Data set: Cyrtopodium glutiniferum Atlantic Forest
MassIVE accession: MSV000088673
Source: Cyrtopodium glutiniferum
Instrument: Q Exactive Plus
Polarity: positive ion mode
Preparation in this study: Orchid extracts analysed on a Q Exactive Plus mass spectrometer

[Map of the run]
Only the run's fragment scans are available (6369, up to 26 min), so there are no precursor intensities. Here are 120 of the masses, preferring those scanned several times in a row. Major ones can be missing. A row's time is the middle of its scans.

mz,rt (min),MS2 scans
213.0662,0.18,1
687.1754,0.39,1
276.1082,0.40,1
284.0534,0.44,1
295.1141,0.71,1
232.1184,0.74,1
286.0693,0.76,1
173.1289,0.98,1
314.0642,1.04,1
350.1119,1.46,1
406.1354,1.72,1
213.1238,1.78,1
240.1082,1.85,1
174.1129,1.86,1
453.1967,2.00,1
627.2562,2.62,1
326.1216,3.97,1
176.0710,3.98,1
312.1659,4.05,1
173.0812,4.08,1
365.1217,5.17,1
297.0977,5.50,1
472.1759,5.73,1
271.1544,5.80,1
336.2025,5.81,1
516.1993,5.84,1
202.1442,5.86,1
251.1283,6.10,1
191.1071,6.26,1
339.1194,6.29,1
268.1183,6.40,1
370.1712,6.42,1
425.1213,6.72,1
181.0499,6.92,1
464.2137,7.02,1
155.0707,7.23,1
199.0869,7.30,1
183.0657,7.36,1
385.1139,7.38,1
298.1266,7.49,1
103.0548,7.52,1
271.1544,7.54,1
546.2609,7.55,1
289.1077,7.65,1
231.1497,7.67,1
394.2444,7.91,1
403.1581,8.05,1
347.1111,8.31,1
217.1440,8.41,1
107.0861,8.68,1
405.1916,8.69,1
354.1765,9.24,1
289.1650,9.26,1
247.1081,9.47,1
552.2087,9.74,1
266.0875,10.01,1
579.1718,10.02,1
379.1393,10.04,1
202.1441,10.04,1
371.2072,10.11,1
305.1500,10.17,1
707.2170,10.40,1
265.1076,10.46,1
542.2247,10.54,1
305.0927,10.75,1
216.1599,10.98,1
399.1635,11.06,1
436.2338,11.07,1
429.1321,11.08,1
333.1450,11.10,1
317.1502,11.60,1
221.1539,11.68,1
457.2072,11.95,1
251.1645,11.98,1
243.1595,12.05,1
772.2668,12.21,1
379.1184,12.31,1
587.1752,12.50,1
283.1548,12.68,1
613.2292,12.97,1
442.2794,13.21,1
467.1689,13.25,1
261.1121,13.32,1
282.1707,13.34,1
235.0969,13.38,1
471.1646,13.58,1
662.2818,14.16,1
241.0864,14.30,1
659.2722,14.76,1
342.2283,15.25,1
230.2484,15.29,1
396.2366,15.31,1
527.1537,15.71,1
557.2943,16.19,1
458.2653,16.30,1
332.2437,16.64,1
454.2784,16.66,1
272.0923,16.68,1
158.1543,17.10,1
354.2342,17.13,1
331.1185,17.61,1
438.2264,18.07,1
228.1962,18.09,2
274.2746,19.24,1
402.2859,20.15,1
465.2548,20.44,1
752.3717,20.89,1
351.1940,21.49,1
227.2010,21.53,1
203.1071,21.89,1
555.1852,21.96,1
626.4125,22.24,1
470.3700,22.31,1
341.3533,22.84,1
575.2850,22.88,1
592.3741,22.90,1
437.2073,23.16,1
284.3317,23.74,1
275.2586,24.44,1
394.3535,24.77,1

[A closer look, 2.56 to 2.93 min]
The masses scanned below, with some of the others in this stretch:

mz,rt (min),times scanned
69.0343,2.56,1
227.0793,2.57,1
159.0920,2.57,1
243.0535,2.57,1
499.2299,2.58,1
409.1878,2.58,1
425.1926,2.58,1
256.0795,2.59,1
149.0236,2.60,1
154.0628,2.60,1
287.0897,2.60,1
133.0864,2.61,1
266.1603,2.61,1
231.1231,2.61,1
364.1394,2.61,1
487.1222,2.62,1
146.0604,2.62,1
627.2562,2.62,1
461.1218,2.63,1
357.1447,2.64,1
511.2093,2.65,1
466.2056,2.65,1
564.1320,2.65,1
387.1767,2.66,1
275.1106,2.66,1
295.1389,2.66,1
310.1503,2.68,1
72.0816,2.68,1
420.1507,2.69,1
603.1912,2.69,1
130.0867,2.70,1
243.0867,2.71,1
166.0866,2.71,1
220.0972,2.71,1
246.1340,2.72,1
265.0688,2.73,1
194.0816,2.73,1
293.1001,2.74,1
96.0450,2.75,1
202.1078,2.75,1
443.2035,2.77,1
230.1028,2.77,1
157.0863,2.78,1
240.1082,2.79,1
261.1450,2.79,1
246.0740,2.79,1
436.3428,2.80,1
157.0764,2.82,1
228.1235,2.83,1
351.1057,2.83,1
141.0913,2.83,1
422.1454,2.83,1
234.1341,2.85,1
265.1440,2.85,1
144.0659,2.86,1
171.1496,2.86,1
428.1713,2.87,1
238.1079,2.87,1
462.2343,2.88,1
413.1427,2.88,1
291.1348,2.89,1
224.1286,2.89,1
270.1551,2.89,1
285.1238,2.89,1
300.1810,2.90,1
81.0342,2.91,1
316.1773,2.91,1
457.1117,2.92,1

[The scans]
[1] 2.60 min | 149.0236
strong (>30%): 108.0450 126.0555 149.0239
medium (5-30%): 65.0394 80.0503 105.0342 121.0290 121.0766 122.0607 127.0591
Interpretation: Best ion formula, uncertain: C8H5O3+. The call may need more than this one scan. Much of the strong signal is not assigned to this ion.

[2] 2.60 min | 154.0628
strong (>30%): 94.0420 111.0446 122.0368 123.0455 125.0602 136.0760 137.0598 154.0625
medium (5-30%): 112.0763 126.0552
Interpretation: Neutral losses: CH4O to 122.0368, C2H4O2 to 94.0420. Formula candidates: C4H13NO3P+, score 0.52. The first would be C4H12NO3P as [M+H]+. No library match.

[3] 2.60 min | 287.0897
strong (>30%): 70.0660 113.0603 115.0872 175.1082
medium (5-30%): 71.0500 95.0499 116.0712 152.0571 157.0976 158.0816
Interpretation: Low-mass fragments fit 158.0816 C7H12NO3+, 157.0976 C7H13N2O2+, 116.0712 C5H10NO2+, 115.0872 C5H11N2O+, 113.0603 C6H9O2+, 95.0499 C6H7O+, 70.0660 C4H8N+. Possible markers: 70.0660 (proline immonium). Formula: undetermined. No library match.

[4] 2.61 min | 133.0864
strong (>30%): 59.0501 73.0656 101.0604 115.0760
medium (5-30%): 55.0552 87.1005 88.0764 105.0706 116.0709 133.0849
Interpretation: Neutral losses: H2O to 115.0760, CH4O to 101.0604, C2H4O2 to 73.0656. Low-mass fragments fit 115.0760 C6H11O2+, 101.0604 C5H9O2+, 88.0764 C4H10NO+, 73.0656 C4H9O+. Formula: undetermined. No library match.

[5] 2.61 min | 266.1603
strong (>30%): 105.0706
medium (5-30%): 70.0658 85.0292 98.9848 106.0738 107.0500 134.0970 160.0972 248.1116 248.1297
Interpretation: Best ion formula, uncertain: C11H24NO6+.
Peaks:
- 160.0972: C7H14NO3+
- 107.0500: C7H7O+
- 105.0706: C8H9+
- 85.0292: C4H5O2+

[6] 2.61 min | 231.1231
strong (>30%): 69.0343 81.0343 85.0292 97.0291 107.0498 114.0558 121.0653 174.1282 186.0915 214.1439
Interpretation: Low-mass fragments fit 97.0291 C5H5O2+, 85.0292 C4H5O2+, 81.0343 C5H5O+. Formula: undetermined. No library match.

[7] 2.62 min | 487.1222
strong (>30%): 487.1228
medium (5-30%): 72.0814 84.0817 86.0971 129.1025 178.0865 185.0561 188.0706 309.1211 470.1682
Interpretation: Low-mass fragments fit 129.1025 C6H13N2O+, 86.0971 C5H12N+, 84.0817 C5H10N+, 72.0814 C4H10N+. Possible markers: 86.0971 (leucine or isoleucine immonium), 84.0817 (lysine or pipecolate immonium). Formula: undetermined. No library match.

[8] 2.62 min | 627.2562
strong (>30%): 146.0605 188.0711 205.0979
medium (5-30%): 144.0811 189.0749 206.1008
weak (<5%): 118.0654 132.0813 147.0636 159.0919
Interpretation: Low-mass fragments fit 146.0605 C9H8NO+, 144.0811 C10H10N+. Formula: undetermined. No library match.

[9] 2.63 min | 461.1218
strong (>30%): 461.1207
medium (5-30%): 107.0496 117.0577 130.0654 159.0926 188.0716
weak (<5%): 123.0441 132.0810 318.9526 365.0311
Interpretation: Low-mass fragments fit 159.0926 C10H11N2+, 130.0654 C9H8N+, 107.0496 C7H7O+. Possible markers: 159.0926 (tryptophan immonium), 130.0654 (indole methylene). Formula: undetermined. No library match.

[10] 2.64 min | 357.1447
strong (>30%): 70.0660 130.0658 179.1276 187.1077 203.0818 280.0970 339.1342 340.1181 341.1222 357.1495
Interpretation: Neutral losses: NH3 to 340.1181, H2O to 339.1342. Low-mass fragments fit 130.0658 C9H8N+, 70.0660 C4H8N+. Possible markers: 130.0658 (indole methylene), 70.0660 (proline immonium). Formula: undetermined. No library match.

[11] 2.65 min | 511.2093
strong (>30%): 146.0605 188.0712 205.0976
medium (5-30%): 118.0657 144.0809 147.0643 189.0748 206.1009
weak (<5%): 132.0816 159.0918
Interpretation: Low-mass fragments fit 146.0605 C9H8NO+, 118.0657 C8H8N+. Formula: undetermined. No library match.

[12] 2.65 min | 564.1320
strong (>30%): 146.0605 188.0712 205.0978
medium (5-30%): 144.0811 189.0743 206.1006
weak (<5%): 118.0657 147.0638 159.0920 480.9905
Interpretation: Low-mass fragments fit 146.0605 C9H8NO+, 144.0811 C10H10N+. Formula: undetermined. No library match.

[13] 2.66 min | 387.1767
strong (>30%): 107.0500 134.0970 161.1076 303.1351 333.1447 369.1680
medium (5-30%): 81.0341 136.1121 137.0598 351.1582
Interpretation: Best ion formula, uncertain: C17H27N2O8+.
Peaks:
- 369.1680: C17H25N2O7+
- 303.1351: C16H19N2O4+
- 161.1076: C10H13N2+
- 137.0598: C8H9O2+
- 136.1121: C9H14N+
- 134.0970: C9H12N+
- 107.0500: C7H7O+
- 81.0341: C5H5O+

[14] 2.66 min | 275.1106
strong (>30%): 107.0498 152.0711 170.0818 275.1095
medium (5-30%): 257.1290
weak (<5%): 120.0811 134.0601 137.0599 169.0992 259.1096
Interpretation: Low-mass fragments fit 170.0818 C8H12NO3+, 152.0711 C8H10NO2+, 107.0498 C7H7O+. Formula: undetermined. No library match.

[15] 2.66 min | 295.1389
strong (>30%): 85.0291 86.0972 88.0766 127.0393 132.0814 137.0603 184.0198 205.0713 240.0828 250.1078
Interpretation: Low-mass fragments fit 132.0814 C9H10N+, 88.0766 C4H10NO+, 86.0972 C5H12N+, 85.0291 C4H5O2+. Possible markers: 86.0972 (leucine or isoleucine immonium). Formula: undetermined. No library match.

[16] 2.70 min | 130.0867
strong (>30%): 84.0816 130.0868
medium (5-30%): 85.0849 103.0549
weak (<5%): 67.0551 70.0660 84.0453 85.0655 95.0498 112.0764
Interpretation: Likely formula C6H11NO2 ([M+H]+, ion C6H12NO2+).
Peaks:
- 130.0868: C6H12NO2+ (precursor)
- 84.0816: C5H10N+

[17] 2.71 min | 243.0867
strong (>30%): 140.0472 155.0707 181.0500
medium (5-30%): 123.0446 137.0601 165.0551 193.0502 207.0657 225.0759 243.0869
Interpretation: Tentatively 2,3-dihydroxy-1-(4-hydroxy-3,5-dimethoxyphenyl)propan-1-one, COc1cc(C(=O)C(O)CO)cc(OC)c1O or a related isomer (C11H14O6, [M+H]+). Likely class: Organooxygen compounds.
Peaks:
- 243.0869: C11H15O6+ (precursor)
- 207.0657: C11H11O4+
- 193.0502: C10H9O4+
- 181.0500: C9H9O4+
- 165.0551: C9H9O3+
- 155.0707: C8H11O3+
- 140.0472: C7H8O3+•
- 137.0601: C8H9O2+
- 123.0446: C7H7O2+
Ranked candidates for C11H14O6 [M+H]+:
- 2,3-dihydroxy-1-(4-hydroxy-3,5-dimethoxyphenyl)propan-1-one, COc1cc(C(=O)C(O)CO)cc(OC)c1O: 0.29
- methyl 2-hydroxy-2-(4-hydroxy-3,5-dimethoxyphenyl)acetate, COC(=O)C(O)c1cc(OC)c(O)c(OC)c1: 0.04
- something else: 0.67

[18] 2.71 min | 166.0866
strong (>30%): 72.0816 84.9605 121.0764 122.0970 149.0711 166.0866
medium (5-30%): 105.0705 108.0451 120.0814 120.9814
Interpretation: Likely formula C9H11NO2 ([M+H]+, ion C9H12NO2+).

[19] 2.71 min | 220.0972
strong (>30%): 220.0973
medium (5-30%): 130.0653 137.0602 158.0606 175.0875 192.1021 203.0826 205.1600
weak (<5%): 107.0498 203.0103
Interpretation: The ion is C12H14NO3+.
Peaks:
- 220.0973: C12H14NO3+ (precursor)
- 192.1021: C11H14NO2+
- 158.0606: C10H8NO+
- 137.0602: C8H9O2+
- 130.0653: C9H8N+
- 107.0498: C7H7O+

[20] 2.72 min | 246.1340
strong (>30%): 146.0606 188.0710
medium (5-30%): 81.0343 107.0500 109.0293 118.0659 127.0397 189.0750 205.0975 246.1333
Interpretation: Best ion formula, uncertain: C11H20NO5+.
Peaks:
- 246.1333: C11H20NO5+ (precursor)
- 146.0606: C9H8NO+
- 127.0397: C6H7O3+
- 118.0659: C8H8N+
- 109.0293: C6H5O2+
- 107.0500: C7H7O+
- 81.0343: C5H5O+

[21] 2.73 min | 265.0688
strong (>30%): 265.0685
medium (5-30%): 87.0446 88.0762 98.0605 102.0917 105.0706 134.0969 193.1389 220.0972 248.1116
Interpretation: The ion is C11H14NaO6+. Another ion of the same compound would help confirm this.

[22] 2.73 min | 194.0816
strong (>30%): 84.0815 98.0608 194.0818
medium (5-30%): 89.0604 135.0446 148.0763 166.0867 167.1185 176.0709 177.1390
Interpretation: The ion is C10H12NO3+. Possibly formed in the source.

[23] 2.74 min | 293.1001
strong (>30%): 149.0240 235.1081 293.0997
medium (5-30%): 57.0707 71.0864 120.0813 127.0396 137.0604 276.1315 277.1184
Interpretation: Low-mass fragments fit 137.0604 C8H9O2+, 127.0396 C6H7O3+, 120.0813 C8H10N+. Possible markers: 120.0813 (phenylalanine immonium). Formula: undetermined. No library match.

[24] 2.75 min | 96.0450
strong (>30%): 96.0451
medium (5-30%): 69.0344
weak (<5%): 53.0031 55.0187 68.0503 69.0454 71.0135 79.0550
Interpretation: Neutral losses: HCN to 69.0344, CO to 68.0503. Formula: undetermined. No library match.

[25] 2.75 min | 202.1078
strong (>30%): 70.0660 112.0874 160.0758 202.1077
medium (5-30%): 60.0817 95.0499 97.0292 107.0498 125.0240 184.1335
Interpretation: Likely formula C9H15NO4 ([M+H]+, ion C9H16NO4+).
Peaks:
- 202.1077: C9H16NO4+ (precursor)
- 125.0240: C6H5O3+
- 107.0498: C7H7O+
- 97.0292: C5H5O2+
- 95.0499: C6H7O+
- 70.0660: C4H8N+
- 60.0817: C3H10N+

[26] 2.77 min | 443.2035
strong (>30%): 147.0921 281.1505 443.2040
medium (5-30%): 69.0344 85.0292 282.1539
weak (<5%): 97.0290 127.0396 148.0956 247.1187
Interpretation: Best ion formula, uncertain: C20H31N2O9+.
Peaks:
- 443.2040: C20H31N2O9+ (precursor)
- 281.1505: C14H21N2O4+
- 247.1187: C11H19O6+
- 147.0921: C9H11N2+
- 127.0396: C6H7O3+
- 97.0290: C5H5O2+
- 85.0292: C4H5O2+
- 69.0344: C4H5O+

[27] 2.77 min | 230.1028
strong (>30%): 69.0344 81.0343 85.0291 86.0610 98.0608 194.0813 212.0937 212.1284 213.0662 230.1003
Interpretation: Neutral losses: H2O to 212.0937, 2 H2O to 194.0813, C5H8O4 to 98.0608. Low-mass fragments fit 98.0608 C5H8NO+, 85.0291 C4H5O2+, 81.0343 C5H5O+. Formula: undetermined. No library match.

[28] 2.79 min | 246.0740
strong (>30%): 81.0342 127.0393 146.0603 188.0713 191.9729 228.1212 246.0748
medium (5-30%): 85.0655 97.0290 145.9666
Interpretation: The ion is C11H13NNaO4+. Another ion of the same compound would help confirm this.
Peaks:
- 246.0748: C11H13NNaO4+ (precursor)
- 188.0713: C11H10NO2+
- 146.0603: C9H8NO+
- 127.0393: C6H7O3+
- 97.0290: C5H5O2+
- 85.0655: C5H9O+
- 81.0342: C5H5O+

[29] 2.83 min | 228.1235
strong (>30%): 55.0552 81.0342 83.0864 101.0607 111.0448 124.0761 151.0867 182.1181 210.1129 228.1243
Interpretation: Likely formula C11H17NO4 ([M+H]+, ion C11H18NO4+).
Peaks:
- 228.1243: C11H18NO4+ (precursor)
- 210.1129: C11H16NO3+
- 182.1181: C10H16NO2+
- 124.0761: C7H10NO+
- 111.0448: C6H7O2+
- 101.0607: C5H9O2+
- 83.0864: C6H11+
- 81.0342: C5H5O+
- 55.0552: C4H7+

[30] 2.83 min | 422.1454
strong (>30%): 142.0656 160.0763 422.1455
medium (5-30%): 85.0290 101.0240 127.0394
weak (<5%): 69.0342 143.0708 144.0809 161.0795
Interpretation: Best ion formula, uncertain: C20H24NO9+.
Peaks:
- 422.1455: C20H24NO9+ (precursor)
- 160.0763: C10H10NO+
- 144.0809: C10H10N+
- 142.0656: C10H8N+
- 127.0394: C6H7O3+
- 101.0240: C4H5O3+
- 85.0290: C4H5O2+
- 69.0342: C4H5O+

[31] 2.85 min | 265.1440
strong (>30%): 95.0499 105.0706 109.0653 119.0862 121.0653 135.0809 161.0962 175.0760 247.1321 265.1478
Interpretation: Neutral losses: C6H10O4 to 119.0862. Low-mass fragments fit 135.0809 C9H11O+, 121.0653 C8H9O+, 119.0862 C9H11+, 109.0653 C7H9O+, 105.0706 C8H9+, 95.0499 C6H7O+. Formula: undetermined. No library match.

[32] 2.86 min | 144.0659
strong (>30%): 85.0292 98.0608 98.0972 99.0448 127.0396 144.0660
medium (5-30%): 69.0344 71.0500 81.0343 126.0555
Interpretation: The ion is C6H10NO3+.
Peaks:
- 144.0660: C6H10NO3+ (precursor)
- 127.0396: C6H7O3+
- 126.0555: C6H8NO2+
- 99.0448: C5H7O2+
- 98.0608: C5H8NO+
- 85.0292: C4H5O2+
- 81.0343: C5H5O+
- 71.0500: C4H7O+
- 69.0344: C4H5O+

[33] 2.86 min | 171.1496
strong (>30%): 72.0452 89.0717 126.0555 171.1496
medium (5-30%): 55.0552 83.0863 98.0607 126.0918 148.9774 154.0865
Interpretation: Likely formula C9H18N2O ([M+H]+, ion C9H19N2O+).
Peaks:
- 171.1496: C9H19N2O+ (precursor)
- 126.0918: C7H12NO+
- 98.0607: C5H8NO+
- 89.0717: C3H9N2O+
- 83.0863: C6H11+
- 72.0452: C3H6NO+
- 55.0552: C4H7+
Ranked candidates for C9H18N2O [M+H]+:
- 3-Cyclohexyl-1,1-dimethylurea, CN(C)C(=O)NC1CCCCC1: 0.20
- something else: 0.80

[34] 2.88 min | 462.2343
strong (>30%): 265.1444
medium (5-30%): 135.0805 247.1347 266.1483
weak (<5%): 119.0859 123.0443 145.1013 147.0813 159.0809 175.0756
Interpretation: Likely formula C21H32O10 ([M+NH4]+, ion C21H36NO10+). Likely class: Prenol lipids.
Peaks:
- 265.1444: C15H21O4+
- 247.1347: C15H19O3+
- 175.0756: C11H11O2+
- 147.0813: C10H11O+
- 135.0805: C9H11O+
- 123.0443: C7H7O2+
- 119.0859: C9H11+
Ranked candidates for C21H32O10 [M+NH4]+:
- dihydrophaseic acid 4-O-glucoside, CC(C=CC1(O)C2(C)COC1(C)CC(OC1OC(CO)C(O)C(O)C1O)C2)=CC(=O)O: 0.43
- CC1C2(OC3OC(CO)C(O)C(O)C3O)CC34CC(=O)OC3(CC(O)C4C)C1(C)CO2: 0.11
- something else: 0.46

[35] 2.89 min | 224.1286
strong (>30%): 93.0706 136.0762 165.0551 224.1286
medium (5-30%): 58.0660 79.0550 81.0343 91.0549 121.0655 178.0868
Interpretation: The ion is C12H18NO3+.
Peaks:
- 224.1286: C12H18NO3+ (precursor)
- 178.0868: C10H12NO2+
- 165.0551: C9H9O3+
- 136.0762: C8H10NO+
- 121.0655: C8H9O+
- 93.0706: C7H9+
- 91.0549: C7H7+
- 81.0343: C5H5O+
- 79.0550: C6H7+
- 58.0660: C3H8N+

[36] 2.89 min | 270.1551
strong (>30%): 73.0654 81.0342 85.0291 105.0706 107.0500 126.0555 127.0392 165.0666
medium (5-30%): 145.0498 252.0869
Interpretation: The ion is C10H24NO7+.
Peaks:
- 145.0498: C6H9O4+
- 127.0392: C6H7O3+
- 107.0500: C7H7O+
- 105.0706: C8H9+
- 85.0291: C4H5O2+
- 81.0342: C5H5O+
- 73.0654: C4H9O+

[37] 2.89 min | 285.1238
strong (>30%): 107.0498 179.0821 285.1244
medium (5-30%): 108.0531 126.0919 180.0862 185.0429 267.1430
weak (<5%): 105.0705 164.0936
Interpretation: The ion is C16H17N2O3+.
Peaks:
- 285.1244: C16H17N2O3+ (precursor)
- 179.0821: C9H11N2O2+
- 126.0919: C7H12NO+
- 107.0498: C7H7O+
- 105.0705: C8H9+

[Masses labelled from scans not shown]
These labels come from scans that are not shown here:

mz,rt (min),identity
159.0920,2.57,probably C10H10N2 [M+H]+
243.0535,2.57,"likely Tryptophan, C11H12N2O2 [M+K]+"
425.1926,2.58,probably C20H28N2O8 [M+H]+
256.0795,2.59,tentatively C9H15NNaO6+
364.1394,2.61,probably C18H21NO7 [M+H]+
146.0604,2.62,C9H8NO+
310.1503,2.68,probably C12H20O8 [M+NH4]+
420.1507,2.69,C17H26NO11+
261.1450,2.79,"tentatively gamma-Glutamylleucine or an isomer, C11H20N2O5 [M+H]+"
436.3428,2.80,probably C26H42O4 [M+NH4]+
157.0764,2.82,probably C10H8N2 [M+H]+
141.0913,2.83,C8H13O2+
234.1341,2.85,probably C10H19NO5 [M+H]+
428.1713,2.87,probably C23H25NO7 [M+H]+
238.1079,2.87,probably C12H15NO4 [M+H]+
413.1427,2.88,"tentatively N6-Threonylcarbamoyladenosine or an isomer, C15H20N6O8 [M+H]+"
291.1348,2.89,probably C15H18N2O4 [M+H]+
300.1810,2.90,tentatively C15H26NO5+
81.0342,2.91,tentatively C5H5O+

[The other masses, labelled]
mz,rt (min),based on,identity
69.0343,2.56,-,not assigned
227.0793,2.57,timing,probably [M+Na]+ of the molecule that gives 243.0535 (likely Tryptophan)
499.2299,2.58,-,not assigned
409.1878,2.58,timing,probably [2M+H]+ of the molecule that gives 243.0535 (likely Tryptophan)
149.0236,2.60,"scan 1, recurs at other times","tentatively C8H5O3+ (the spectrum may be mixed) (perhaps background, or a peak's tail)"
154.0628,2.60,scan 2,not assigned
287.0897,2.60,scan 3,not assigned
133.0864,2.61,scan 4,not assigned
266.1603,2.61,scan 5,tentatively C11H24NO6+
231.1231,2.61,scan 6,not assigned
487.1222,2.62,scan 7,not assigned
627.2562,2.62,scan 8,not assigned
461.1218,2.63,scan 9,not assigned
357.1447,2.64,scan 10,not assigned
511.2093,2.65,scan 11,not assigned
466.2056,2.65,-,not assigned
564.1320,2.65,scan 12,not assigned
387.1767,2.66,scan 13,tentatively C17H27N2O8+
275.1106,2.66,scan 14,not assigned
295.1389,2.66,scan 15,not assigned
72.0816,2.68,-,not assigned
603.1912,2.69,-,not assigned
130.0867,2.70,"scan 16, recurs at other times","probably C6H11NO2 [M+H]+ (perhaps background, or a peak's tail)"
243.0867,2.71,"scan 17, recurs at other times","tentatively 2,3-dihydroxy-1-(4-hydroxy-3,5-dimethoxyphenyl)propan-1-one or an isomer, C11H14O6 [M+H]+ (perhaps background, or a peak's tail)"
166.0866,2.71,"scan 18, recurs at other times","probably C9H11NO2 [M+H]+ (perhaps background, or a peak's tail)"
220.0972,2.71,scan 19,C12H14NO3+
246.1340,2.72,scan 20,tentatively C11H20NO5+
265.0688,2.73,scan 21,probably C11H14NaO6+
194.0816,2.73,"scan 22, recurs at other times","probably C10H12NO3+ (perhaps background, or a peak's tail)"
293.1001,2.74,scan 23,not assigned
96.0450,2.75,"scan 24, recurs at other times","not assigned (perhaps background, or a peak's tail)"
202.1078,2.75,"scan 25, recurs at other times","probably C9H15NO4 [M+H]+ (perhaps background, or a peak's tail)"
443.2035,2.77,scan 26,tentatively C20H31N2O9+
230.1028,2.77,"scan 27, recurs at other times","not assigned (perhaps background, or a peak's tail)"
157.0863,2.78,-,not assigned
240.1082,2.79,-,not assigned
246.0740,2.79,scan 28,probably C11H13NNaO4+
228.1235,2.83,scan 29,probably C11H17NO4 [M+H]+
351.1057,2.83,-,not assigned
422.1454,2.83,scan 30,tentatively C20H24NO9+
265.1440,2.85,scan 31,not assigned
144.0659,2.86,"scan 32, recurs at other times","C6H10NO3+ (perhaps background, or a peak's tail)"
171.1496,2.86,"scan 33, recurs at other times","probably C9H18N2O [M+H]+ (perhaps background, or a peak's tail)"
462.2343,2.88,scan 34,probably C21H32O10 [M+NH4]+
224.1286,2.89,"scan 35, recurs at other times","C12H18NO3+ (perhaps background, or a peak's tail)"
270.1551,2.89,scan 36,C10H24NO7+
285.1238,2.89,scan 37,C16H17N2O3+
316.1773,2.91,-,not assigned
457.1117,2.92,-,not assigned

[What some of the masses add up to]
- At 2.57 min, 3 masses probably come from one molecule, likely Tryptophan (C11H12N2O2): 243.0535 [M+K]+, 227.0793 [M+Na]+ and 409.1878 [2M+H]+.